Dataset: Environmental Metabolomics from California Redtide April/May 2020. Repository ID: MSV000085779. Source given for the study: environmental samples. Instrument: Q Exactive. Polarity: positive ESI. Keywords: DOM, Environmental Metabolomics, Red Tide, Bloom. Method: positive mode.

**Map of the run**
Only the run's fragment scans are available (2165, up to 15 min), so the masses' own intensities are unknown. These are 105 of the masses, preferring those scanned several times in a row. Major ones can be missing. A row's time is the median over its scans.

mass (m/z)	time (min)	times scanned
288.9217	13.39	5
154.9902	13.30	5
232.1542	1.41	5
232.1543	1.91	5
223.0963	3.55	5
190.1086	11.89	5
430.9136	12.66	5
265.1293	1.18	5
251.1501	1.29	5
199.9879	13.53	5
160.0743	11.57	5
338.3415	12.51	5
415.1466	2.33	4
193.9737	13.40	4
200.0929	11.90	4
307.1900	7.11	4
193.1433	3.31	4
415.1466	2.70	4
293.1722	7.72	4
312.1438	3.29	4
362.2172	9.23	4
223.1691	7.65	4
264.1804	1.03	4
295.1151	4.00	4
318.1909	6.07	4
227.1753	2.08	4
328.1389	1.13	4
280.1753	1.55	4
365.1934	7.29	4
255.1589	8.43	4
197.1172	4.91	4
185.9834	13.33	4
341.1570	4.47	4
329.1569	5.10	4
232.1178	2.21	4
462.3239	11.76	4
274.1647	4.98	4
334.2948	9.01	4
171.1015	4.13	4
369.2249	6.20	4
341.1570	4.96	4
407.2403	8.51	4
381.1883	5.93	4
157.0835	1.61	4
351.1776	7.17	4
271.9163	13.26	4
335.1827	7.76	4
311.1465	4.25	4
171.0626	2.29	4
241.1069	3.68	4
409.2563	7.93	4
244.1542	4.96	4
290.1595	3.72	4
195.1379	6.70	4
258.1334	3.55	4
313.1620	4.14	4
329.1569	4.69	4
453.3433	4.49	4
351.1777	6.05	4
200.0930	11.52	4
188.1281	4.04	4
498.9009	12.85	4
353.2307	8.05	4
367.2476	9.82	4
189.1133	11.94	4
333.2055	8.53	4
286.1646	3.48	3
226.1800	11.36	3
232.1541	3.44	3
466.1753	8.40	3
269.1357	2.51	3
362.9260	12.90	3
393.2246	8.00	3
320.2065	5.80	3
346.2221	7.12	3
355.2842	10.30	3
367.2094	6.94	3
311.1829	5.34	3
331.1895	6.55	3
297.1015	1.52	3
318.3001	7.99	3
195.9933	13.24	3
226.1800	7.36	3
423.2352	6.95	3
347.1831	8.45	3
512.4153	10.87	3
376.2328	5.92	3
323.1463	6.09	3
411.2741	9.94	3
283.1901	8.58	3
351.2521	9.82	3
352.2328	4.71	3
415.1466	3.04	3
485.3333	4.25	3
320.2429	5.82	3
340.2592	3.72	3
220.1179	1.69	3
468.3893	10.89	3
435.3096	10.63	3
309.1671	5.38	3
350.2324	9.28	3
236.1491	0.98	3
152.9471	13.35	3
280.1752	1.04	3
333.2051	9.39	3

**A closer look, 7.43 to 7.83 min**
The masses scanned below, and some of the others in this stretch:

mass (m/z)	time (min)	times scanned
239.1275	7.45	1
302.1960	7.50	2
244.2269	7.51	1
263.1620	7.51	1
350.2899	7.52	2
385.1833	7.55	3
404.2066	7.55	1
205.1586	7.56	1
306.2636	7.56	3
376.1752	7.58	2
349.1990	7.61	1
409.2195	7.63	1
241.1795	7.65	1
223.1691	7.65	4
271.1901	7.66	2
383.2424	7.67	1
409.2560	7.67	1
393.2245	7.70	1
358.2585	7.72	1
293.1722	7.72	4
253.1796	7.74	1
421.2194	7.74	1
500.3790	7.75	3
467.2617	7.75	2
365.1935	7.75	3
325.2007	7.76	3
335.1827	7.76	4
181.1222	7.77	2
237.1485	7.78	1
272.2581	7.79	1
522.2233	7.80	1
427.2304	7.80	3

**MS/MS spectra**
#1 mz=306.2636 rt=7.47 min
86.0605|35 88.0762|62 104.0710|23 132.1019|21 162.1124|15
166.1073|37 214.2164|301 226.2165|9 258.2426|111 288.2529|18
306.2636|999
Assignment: Best ion formula, uncertain: C16H36NO4+. Estimated probability 0.89.
Assigned peaks: 306.2636 = C16H36NO4+ (precursor) | 258.2426 = C15H32NO2+ (CH4O2 lost) | 214.2164 = C13H28NO+ (C3H8O3 lost) | 166.1073 = C6H16NO4+ | 162.1124 = C7H16NO3+ | 132.1019 = C6H14NO2+ | 104.0710 = C4H10NO2+ | 88.0762 = C4H10NO+ | 86.0605 = C4H8NO+
Candidates for C16H35NO4 [M+H]+, with the chance of each: 3-[decyl(2,3-dihydroxypropyl)amino]propane-1,2-diol, CCCCCCCCCCN(CC(O)CO)CC(O)CO, p=0.09 | CCCCCCCCCC[N+]([O-])(CCO)CCOCCO (in silico), p=0.06 | not listed, p=0.85

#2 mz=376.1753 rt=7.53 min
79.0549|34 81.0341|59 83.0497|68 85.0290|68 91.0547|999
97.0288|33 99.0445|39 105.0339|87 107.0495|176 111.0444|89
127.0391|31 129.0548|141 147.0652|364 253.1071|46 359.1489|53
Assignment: Ion C20H26NO6+, likely [M+NH4]+ of C20H22O6; structure open. Estimated probability 0.98.
Assigned peaks: 359.1489 = C20H23O6+ (NH3 lost) | 253.1071 = C13H17O5+ | 147.0652 = C6H11O4+ | 129.0548 = C6H9O3+ | 111.0444 = C6H7O2+ | 107.0495 = C7H7O+ | 105.0339 = C7H5O+ | 91.0547 = C7H7+ | 85.0290 = C4H5O2+ | 83.0497 = C5H7O+ | 81.0341 = C5H5O+
Candidates for C20H22O6 [M+NH4]+, with the chance of each: OCC(O)C1OC(c2ccccc2)OC2COC(c3ccccc3)OC21, p=0.15 | OCC1OC(c2ccccc2)OC2C(CO)OC(c3ccccc3)OC12, p=0.09 | OCC1OC(c2ccccc2)OCC(O)C2OC(c3ccccc3)OC12, p=0.06 | OC1COC(c2ccccc2)OCC2OC(c3ccccc3)OC2C1O, p=0.05 | OC1COC(c2ccccc2)OC(C2COC(c3ccccc3)O2)C1O, p=0.05 | not listed, p=0.60

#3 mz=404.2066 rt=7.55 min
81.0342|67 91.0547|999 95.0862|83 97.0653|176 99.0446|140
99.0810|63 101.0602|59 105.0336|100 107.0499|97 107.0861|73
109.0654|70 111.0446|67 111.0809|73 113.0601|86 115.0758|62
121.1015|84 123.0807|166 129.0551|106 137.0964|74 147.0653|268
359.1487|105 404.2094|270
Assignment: Ion C22H30NO6+, likely [M+NH4]+ of C22H26O6; structure open. Estimated probability 0.94.
Assigned peaks: 404.2094 = C22H30NO6+ (precursor) | 147.0653 = C6H11O4+ | 129.0551 = C6H9O3+ | 115.0758 = C6H11O2+ | 113.0601 = C6H9O2+ | 111.0809 = C7H11O+ | 111.0446 = C6H7O2+ | 109.0654 = C7H9O+ | 107.0861 = C8H11+ | 107.0499 = C7H7O+ | 105.0336 = C7H5O+ | 101.0602 = C5H9O2+ | 99.0810 = C6H11O+ | 99.0446 = C5H7O2+ | 97.0653 = C6H9O+ | 95.0862 = C7H11+ | 91.0547 = C7H7+ | 81.0342 = C5H5O+

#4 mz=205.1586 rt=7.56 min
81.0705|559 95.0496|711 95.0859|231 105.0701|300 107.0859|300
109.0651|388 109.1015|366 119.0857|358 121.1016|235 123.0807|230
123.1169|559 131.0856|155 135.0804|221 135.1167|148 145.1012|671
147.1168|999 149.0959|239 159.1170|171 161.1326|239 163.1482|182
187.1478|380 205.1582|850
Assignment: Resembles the [M+H]+ spectrum of b-Caryophyllene oxide (C=C1CCC2OC2(C)CCC2C1CC2(C)C, m/z 221.1900); the precursor differs by -CH4. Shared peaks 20, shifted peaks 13. So [M+H]+ of C14H20O. The link is tentative.
Assigned peaks: 205.1582 = C14H21O+ (precursor) | 187.1478 = C14H19+ (H2O lost) | 163.1482 = C12H19+ (C2H2O lost) | 161.1326 = C12H17+ (C2H4O lost) | 159.1170 = C12H15+ (C2H6O lost) | 149.0959 = C10H13O+ (C4H8 lost) | 147.1168 = C11H15+ (C3H6O lost) | 145.1012 = C11H13+ (C3H8O lost) | 135.1167 = C10H15+ (C4H6O lost) | 135.0804 = C9H11O+ (C5H10 lost) | 131.0856 = C10H11+ (C4H10O lost) | 123.1169 = C9H15+ (C5H6O lost) | 119.0857 = C9H11+ (C5H10O lost) | 109.1015 = C8H13+ (C6H8O lost) | 109.0651 = C7H9O+ (C7H12 lost) | 107.0859 = C8H11+ (C6H10O lost) | 105.0701 = C8H9+ | 95.0859 = C7H11+ | 95.0496 = C6H7O+ | 81.0705 = C6H9+

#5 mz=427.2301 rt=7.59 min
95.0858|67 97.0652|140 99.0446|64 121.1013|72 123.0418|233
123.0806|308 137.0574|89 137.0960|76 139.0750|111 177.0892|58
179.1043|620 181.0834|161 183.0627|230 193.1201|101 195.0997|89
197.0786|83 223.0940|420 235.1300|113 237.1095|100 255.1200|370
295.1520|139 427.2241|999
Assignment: By mass alone: 99.0446 C5H7O2+, 97.0652 C6H9O+, 95.0858 C7H11+. No formula scored well. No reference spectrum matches.

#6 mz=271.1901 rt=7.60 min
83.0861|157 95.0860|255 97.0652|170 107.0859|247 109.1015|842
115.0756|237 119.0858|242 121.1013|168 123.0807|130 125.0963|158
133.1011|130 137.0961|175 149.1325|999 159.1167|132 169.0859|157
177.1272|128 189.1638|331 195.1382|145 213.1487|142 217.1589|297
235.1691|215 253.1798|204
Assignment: Ion C15H27O4+, likely [M+H]+ of C15H26O4; structure open. Estimated probability 0.91.
Assigned peaks: 253.1798 = C15H25O3+ (H2O lost) | 235.1691 = C15H23O2+ (2 H2O lost) | 217.1589 = C15H21O+ (3 H2O lost) | 213.1487 = C12H21O3+ (C3H6O lost) | 195.1382 = C12H19O2+ (C3H8O2 lost) | 189.1638 = C14H21+ | 177.1272 = C12H17O+ | 169.0859 = C9H13O3+ | 159.1167 = C12H15+ | 149.1325 = C11H17+ | 133.1011 = C10H13+ | 125.0963 = C8H13O+ | 119.0858 = C9H11+ | 115.0756 = C6H11O2+ | 109.1015 = C8H13+ | 107.0859 = C8H11+ | 97.0652 = C6H9O+ | 95.0860 = C7H11+ | 83.0861 = C6H11+

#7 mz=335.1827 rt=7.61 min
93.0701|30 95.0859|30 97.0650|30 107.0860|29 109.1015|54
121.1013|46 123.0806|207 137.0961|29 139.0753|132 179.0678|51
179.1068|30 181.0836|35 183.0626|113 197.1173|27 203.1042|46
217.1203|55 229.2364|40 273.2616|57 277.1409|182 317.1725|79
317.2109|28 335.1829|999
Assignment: Ion C17H28NaO5+, likely [M+Na]+ of C17H28O5; structure open. Estimated probability 0.78.
Assigned peaks: 335.1829 = C17H28NaO5+ (precursor) | 317.1725 = C17H26NaO4+ (H2O lost) | 277.1409 = C14H22NaO4+ (C3H6O lost) | 217.1203 = C12H18NaO2+ | 203.1042 = C11H16NaO2+ | 197.1173 = C11H17O3+ | 183.0626 = C7H12NaO4+ | 181.0836 = C8H14NaO3+ | 179.1068 = C11H15O2+ | 179.0678 = C8H12NaO3+ | 139.0753 = C8H11O2+ | 109.1015 = C8H13+ | 107.0860 = C8H11+ | 97.0650 = C6H9O+ | 95.0859 = C7H11+ | 93.0701 = C7H9+

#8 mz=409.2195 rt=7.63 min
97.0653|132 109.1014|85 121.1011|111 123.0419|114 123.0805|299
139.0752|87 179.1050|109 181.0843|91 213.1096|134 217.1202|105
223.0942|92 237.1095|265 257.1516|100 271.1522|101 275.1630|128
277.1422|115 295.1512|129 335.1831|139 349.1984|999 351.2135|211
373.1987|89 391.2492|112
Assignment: Ion C20H34NaO7+, likely [M+Na]+ of C20H34O7; structure open. Estimated probability 0.86.
Assigned peaks: 349.1984 = C18H30NaO5+ (C2H4O2 lost) | 335.1831 = C17H28NaO5+ (C3H6O2 lost) | 277.1422 = C14H22NaO4+ | 275.1630 = C15H24NaO3+ | 271.1522 = C12H24NaO5+ | 257.1516 = C15H22NaO2+ | 237.1095 = C11H18NaO4+ | 223.0942 = C10H16NaO4+ | 217.1202 = C12H18NaO2+ | 213.1096 = C9H18NaO4+ | 181.0843 = C8H14NaO3+ | 179.1050 = C9H16NaO2+ | 139.0752 = C8H11O2+ | 123.0419 = C5H8NaO2+ | 109.1014 = C8H13+ | 97.0653 = C6H9O+

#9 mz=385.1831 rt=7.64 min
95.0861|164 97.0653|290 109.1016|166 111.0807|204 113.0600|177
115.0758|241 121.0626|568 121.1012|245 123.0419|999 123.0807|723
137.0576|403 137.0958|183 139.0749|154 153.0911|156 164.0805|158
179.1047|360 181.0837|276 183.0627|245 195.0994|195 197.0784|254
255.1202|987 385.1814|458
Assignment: By mass alone: 115.0758 C6H11O2+, 113.0600 C6H9O2+, 111.0807 C7H11O+, 109.1016 C8H13+, 97.0653 C6H9O+, 95.0861 C7H11+. Candidate ion formulas, none certain: C17H30NaO8+, score 0.34. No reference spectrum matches.

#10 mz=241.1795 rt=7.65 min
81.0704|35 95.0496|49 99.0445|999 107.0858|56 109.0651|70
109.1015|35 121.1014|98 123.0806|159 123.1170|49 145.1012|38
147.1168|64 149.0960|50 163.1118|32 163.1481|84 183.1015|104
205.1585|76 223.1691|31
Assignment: The ion is C14H25O3+. Estimated probability 0.99.
Assigned peaks: 205.1585 = C14H21O+ (2 H2O lost) | 183.1015 = C10H15O3+ (C4H10 lost) | 163.1481 = C12H19+ (C2H6O3 lost) | 147.1168 = C11H15+ | 123.1170 = C9H15+ | 109.0651 = C7H9O+ | 107.0858 = C8H11+ | 99.0445 = C5H7O2+ | 95.0496 = C6H7O+

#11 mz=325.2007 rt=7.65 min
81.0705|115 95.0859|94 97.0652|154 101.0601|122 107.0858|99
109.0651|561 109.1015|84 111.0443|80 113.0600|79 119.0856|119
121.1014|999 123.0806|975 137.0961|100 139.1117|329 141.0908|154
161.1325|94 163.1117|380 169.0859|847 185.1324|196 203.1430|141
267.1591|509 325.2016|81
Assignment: The ion is C18H29O5+. Estimated probability 0.99.
Assigned peaks: 325.2016 = C18H29O5+ (precursor) | 267.1591 = C15H23O4+ (C3H6O lost) | 203.1430 = C14H19O+ | 169.0859 = C9H13O3+ | 163.1117 = C11H15O+ | 161.1325 = C12H17+ | 141.0908 = C8H13O2+ | 139.1117 = C9H15O+ | 119.0856 = C9H11+ | 113.0600 = C6H9O2+ | 111.0443 = C6H7O2+ | 109.1015 = C8H13+ | 109.0651 = C7H9O+ | 107.0858 = C8H11+ | 101.0601 = C5H9O2+ | 97.0652 = C6H9O+ | 95.0859 = C7H11+ | 81.0705 = C6H9+

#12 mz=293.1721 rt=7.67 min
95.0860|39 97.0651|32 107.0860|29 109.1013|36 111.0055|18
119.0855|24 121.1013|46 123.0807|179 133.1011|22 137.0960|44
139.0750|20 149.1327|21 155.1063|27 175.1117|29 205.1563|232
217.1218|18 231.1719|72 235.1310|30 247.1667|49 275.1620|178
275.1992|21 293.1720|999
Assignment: Elutes with scan 6, and together they fit one molecule, C15H26O4, as [M+H]+ there and [M+Na]+ here. That would make the ion C15H26NaO4+.
Assigned peaks: 293.1720 = C15H26NaO4+ (precursor) | 275.1620 = C15H24NaO3+ (H2O lost) | 247.1667 = C14H24NaO2+ (CH2O2 lost) | 235.1310 = C12H20NaO3+ (C3H6O lost) | 231.1719 = C14H24NaO+ (CH2O3 lost) | 205.1563 = C12H22NaO+ (C3H4O3 lost) | 175.1117 = C12H15O+ | 155.1063 = C9H15O2+ | 149.1327 = C11H17+ | 139.0750 = C8H11O2+ | 133.1011 = C10H13+ | 119.0855 = C9H11+ | 111.0055 = C3H4NaO3+ | 109.1013 = C8H13+ | 107.0860 = C8H11+ | 97.0651 = C6H9O+ | 95.0860 = C7H11+

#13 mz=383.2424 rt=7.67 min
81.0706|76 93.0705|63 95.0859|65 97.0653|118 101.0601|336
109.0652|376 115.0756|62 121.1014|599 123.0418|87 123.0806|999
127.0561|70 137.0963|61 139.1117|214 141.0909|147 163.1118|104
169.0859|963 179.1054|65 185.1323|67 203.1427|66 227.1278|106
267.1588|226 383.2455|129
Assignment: Ion C21H35O6+, likely [M+H]+ of C21H34O6; structure open. Estimated probability 0.85.
Assigned peaks: 383.2455 = C21H35O6+ (precursor) | 227.1278 = C12H19O4+ | 203.1427 = C14H19O+ | 185.1323 = C14H17+ | 169.0859 = C9H13O3+ | 163.1118 = C11H15O+ | 141.0909 = C8H13O2+ | 139.1117 = C9H15O+ | 115.0756 = C6H11O2+ | 109.0652 = C7H9O+ | 101.0601 = C5H9O2+ | 97.0653 = C6H9O+ | 95.0859 = C7H11+ | 93.0705 = C7H9+ | 81.0706 = C6H9+

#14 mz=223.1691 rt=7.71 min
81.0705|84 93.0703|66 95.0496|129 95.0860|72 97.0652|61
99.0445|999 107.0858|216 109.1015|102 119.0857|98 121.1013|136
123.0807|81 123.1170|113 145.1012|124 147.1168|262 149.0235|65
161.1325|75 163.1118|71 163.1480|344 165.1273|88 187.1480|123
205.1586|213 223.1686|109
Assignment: Ion C14H23O2+, likely [M+H]+ of C14H22O2; structure open. Estimated probability 0.81.
Assigned peaks: 223.1686 = C14H23O2+ (precursor) | 205.1586 = C14H21O+ (H2O lost) | 187.1480 = C14H19+ (2 H2O lost) | 165.1273 = C11H17O+ (C3H6O lost) | 163.1480 = C12H19+ (C2H4O2 lost) | 163.1118 = C11H15O+ (C3H8O lost) | 161.1325 = C12H17+ (C2H6O2 lost) | 147.1168 = C11H15+ (C3H8O2 lost) | 145.1012 = C11H13+ | 123.1170 = C9H15+ | 119.0857 = C9H11+ | 109.1015 = C8H13+ | 107.0858 = C8H11+ | 99.0445 = C5H7O2+ | 97.0652 = C6H9O+ | 95.0860 = C7H11+ | 95.0496 = C6H7O+ | 93.0703 = C7H9+ | 81.0705 = C6H9+

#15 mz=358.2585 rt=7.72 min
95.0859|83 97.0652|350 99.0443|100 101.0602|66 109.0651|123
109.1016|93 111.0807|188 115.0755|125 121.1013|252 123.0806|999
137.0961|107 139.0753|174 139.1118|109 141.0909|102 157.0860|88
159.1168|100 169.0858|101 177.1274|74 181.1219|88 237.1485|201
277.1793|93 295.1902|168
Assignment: Ion C19H36NO5+, likely [M+NH4]+ of C19H32O5; structure open. Estimated probability 0.84.
Assigned peaks: 295.1902 = C17H27O4+ | 181.1219 = C11H17O2+ | 177.1274 = C12H17O+ | 169.0858 = C9H13O3+ | 159.1168 = C12H15+ | 157.0860 = C8H13O3+ | 141.0909 = C8H13O2+ | 139.1118 = C9H15O+ | 139.0753 = C8H11O2+ | 115.0755 = C6H11O2+ | 111.0807 = C7H11O+ | 109.1016 = C8H13+ | 109.0651 = C7H9O+ | 101.0602 = C5H9O2+ | 99.0443 = C5H7O2+ | 97.0652 = C6H9O+ | 95.0859 = C7H11+

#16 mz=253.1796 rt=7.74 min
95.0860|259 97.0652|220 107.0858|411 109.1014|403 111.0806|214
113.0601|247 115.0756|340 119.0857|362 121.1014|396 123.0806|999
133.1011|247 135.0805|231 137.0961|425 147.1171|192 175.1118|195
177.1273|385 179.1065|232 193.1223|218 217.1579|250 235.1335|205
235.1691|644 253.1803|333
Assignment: Comes out with scan 6, and the two masses fit one molecule, C15H26O4, as [M+H]+ there and [M+H-H2O]+ here. That would make the ion C15H25O3+.
Assigned peaks: 253.1803 = C15H25O3+ (precursor) | 235.1691 = C15H23O2+ (H2O lost) | 193.1223 = C12H17O2+ (C3H8O lost) | 179.1065 = C11H15O2+ (C4H10O lost) | 177.1273 = C12H17O+ (C3H8O2 lost) | 175.1118 = C12H15O+ | 147.1171 = C11H15+ | 135.0805 = C9H11O+ | 133.1011 = C10H13+ | 119.0857 = C9H11+ | 115.0756 = C6H11O2+ | 113.0601 = C6H9O2+ | 111.0806 = C7H11O+ | 109.1014 = C8H13+ | 107.0858 = C8H11+ | 97.0652 = C6H9O+ | 95.0860 = C7H11+

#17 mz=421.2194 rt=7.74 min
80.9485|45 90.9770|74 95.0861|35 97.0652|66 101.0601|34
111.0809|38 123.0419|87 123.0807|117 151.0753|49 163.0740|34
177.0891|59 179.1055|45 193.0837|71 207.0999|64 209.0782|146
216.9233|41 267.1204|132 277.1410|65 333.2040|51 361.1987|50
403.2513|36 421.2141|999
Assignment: Neutral losses: C2H4O2 to 361.1987. By mass alone: 111.0809 C7H11O+, 101.0601 C5H9O2+, 97.0652 C6H9O+, 95.0861 C7H11+. No formula scored well. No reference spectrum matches.

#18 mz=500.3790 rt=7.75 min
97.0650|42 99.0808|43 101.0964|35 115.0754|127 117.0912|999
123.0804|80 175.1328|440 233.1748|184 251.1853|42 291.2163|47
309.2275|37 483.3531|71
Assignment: Likely PPG (8), CC(O)COC(C)COC(C)COC(C)COC(C)COC(C)COC(C)COC(C)CO (C24H50O9, [M+NH4]+). Estimated probability 0.76. Likely class: Organooxygen compounds.
Assigned peaks: 483.3531 = C24H51O9+ (NH3 lost) | 251.1853 = C12H27O5+ | 233.1748 = C12H25O4+ | 175.1328 = C9H19O3+ | 117.0912 = C6H13O2+ | 115.0754 = C6H11O2+ | 99.0808 = C6H11O+ | 97.0650 = C6H9O+
Candidates for C24H50O9 [M+NH4]+, with the chance of each: PPG (8), CC(O)COC(C)COC(C)COC(C)COC(C)COC(C)COC(C)COC(C)CO, p=0.76 | OCCCOCCCOCCCOCCCOCCCOCCCOCCCOCCCO, p=0.05 | CC(O)COC(C)COC(C)COC(C)COCC(C)OCC(C)OCC(C)OCC(C)O, p=0.04 | not listed, p=0.15

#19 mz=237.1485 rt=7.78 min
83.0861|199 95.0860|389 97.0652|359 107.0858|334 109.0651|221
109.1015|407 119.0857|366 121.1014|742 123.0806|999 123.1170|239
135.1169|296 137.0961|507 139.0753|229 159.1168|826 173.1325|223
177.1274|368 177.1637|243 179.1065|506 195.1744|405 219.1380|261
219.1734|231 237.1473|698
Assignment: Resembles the [M+H]+ spectrum of Walleminone (C=C1CC(O)C(O)C(C)C(=O)CC2C1CC2(C)C, m/z 253.1798); the precursor differs by -CH4. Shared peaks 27, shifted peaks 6. Likely C14H20O3, observed as [M+H]+. Treat the relationship as a lead only.
Assigned peaks: 237.1473 = C14H21O3+ (precursor) | 219.1380 = C14H19O2+ (H2O lost) | 179.1065 = C11H15O2+ (C3H6O lost) | 173.1325 = C13H17+ (CH2O2 + H2O lost) | 159.1168 = C12H15+ (C2H6O3 lost) | 139.0753 = C8H11O2+ (C6H10O lost) | 135.1169 = C10H15+ | 123.1170 = C9H15+ | 119.0857 = C9H11+ | 109.1015 = C8H13+ | 109.0651 = C7H9O+ | 107.0858 = C8H11+ | 97.0652 = C6H9O+ | 95.0860 = C7H11+ | 83.0861 = C6H11+

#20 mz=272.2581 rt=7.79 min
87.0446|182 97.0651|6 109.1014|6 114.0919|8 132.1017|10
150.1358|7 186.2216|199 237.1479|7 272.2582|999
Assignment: [M]+ of C16H34NO2; probably 3-carboxypropyl-decyl-dimethylazanium, CCCCCCCCCC[N+](C)(C)CCCC(=O)O or a near isomer. Estimated probability 0.76. Likely class: Fatty Acyls.
Assigned peaks: 272.2582 = C16H34NO2+ (precursor) | 186.2216 = C12H28N+ (C4H6O2 lost) | 132.1017 = C6H14NO2+ | 114.0919 = C6H12NO+ | 87.0446 = C4H7O2+

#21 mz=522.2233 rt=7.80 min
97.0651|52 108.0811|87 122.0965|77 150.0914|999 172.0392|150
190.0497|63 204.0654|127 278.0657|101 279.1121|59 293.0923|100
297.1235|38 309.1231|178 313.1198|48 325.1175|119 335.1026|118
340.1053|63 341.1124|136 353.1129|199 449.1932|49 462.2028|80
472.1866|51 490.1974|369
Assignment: Ion C28H32N3O7+, likely [M+H]+ of C28H31N3O7; structure open. Estimated probability 0.97.
Assigned peaks: 490.1974 = C27H28N3O6+ (CH4O lost) | 472.1866 = C27H26N3O5+ | 462.2028 = C26H28N3O5+ (C2H4O2 lost) | 335.1026 = C19H15N2O4+ | 325.1175 = C15H19NO7+• | 313.1198 = C17H17N2O4+ | 293.0923 = C17H13N2O3+ | 204.0654 = C11H10NO3+ | 190.0497 = C10H8NO3+ | 172.0392 = C10H6NO2+ | 150.0914 = C9H12NO+ | 122.0965 = C8H12N+ | 108.0811 = C7H10N+ | 97.0651 = C6H9O+

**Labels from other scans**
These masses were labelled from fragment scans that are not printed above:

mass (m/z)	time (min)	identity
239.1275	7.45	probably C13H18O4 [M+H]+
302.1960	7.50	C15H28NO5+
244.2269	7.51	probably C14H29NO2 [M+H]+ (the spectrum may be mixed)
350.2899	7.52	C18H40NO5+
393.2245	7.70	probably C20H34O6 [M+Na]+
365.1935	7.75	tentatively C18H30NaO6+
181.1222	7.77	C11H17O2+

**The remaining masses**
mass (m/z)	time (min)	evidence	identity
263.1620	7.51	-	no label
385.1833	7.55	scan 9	no label
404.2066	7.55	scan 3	probably C22H26O6 [M+NH4]+
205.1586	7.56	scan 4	probably C14H20O [M+H]+
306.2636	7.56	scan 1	tentatively C16H36NO4+
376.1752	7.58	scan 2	probably C20H22O6 [M+NH4]+
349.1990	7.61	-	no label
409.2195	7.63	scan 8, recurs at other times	probably C20H34O7 [M+Na]+ (perhaps background, or a peak's tail)
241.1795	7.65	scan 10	C14H25O3+
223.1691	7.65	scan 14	probably C14H22O2 [M+H]+
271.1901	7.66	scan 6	probably C15H26O4 [M+H]+
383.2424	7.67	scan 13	probably C21H34O6 [M+H]+
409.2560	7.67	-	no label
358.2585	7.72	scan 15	probably C19H32O5 [M+NH4]+
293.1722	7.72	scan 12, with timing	probably [M+Na]+ of the molecule that gives 271.1901 (C15H26O4)
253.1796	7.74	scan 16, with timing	probably [M+H-H2O]+ of the molecule that gives 271.1901 (C15H26O4)
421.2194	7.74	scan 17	no label
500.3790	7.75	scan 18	likely PPG (8), C24H50O9 [M+NH4]+, usually a lab contaminant
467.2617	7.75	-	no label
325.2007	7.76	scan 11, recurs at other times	C18H29O5+ (perhaps background, or a peak's tail)
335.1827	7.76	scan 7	probably C17H28O5 [M+Na]+
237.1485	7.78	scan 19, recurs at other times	probably C14H20O3 [M+H]+ (perhaps background, or a peak's tail)
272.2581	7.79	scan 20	likely 3-carboxypropyl-decyl-dimethylazanium or an isomer, C16H34NO2 [M]+, usually a lab contaminant
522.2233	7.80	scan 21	probably C28H31N3O7 [M+H]+
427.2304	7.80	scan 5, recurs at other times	no label (perhaps background, or a peak's tail)

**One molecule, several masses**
- At 7.66 min, 3 masses probably come from one molecule, C15H26O4: 271.1901 [M+H]+, 293.1722 [M+Na]+ and 253.1796 [M+H-H2O]+.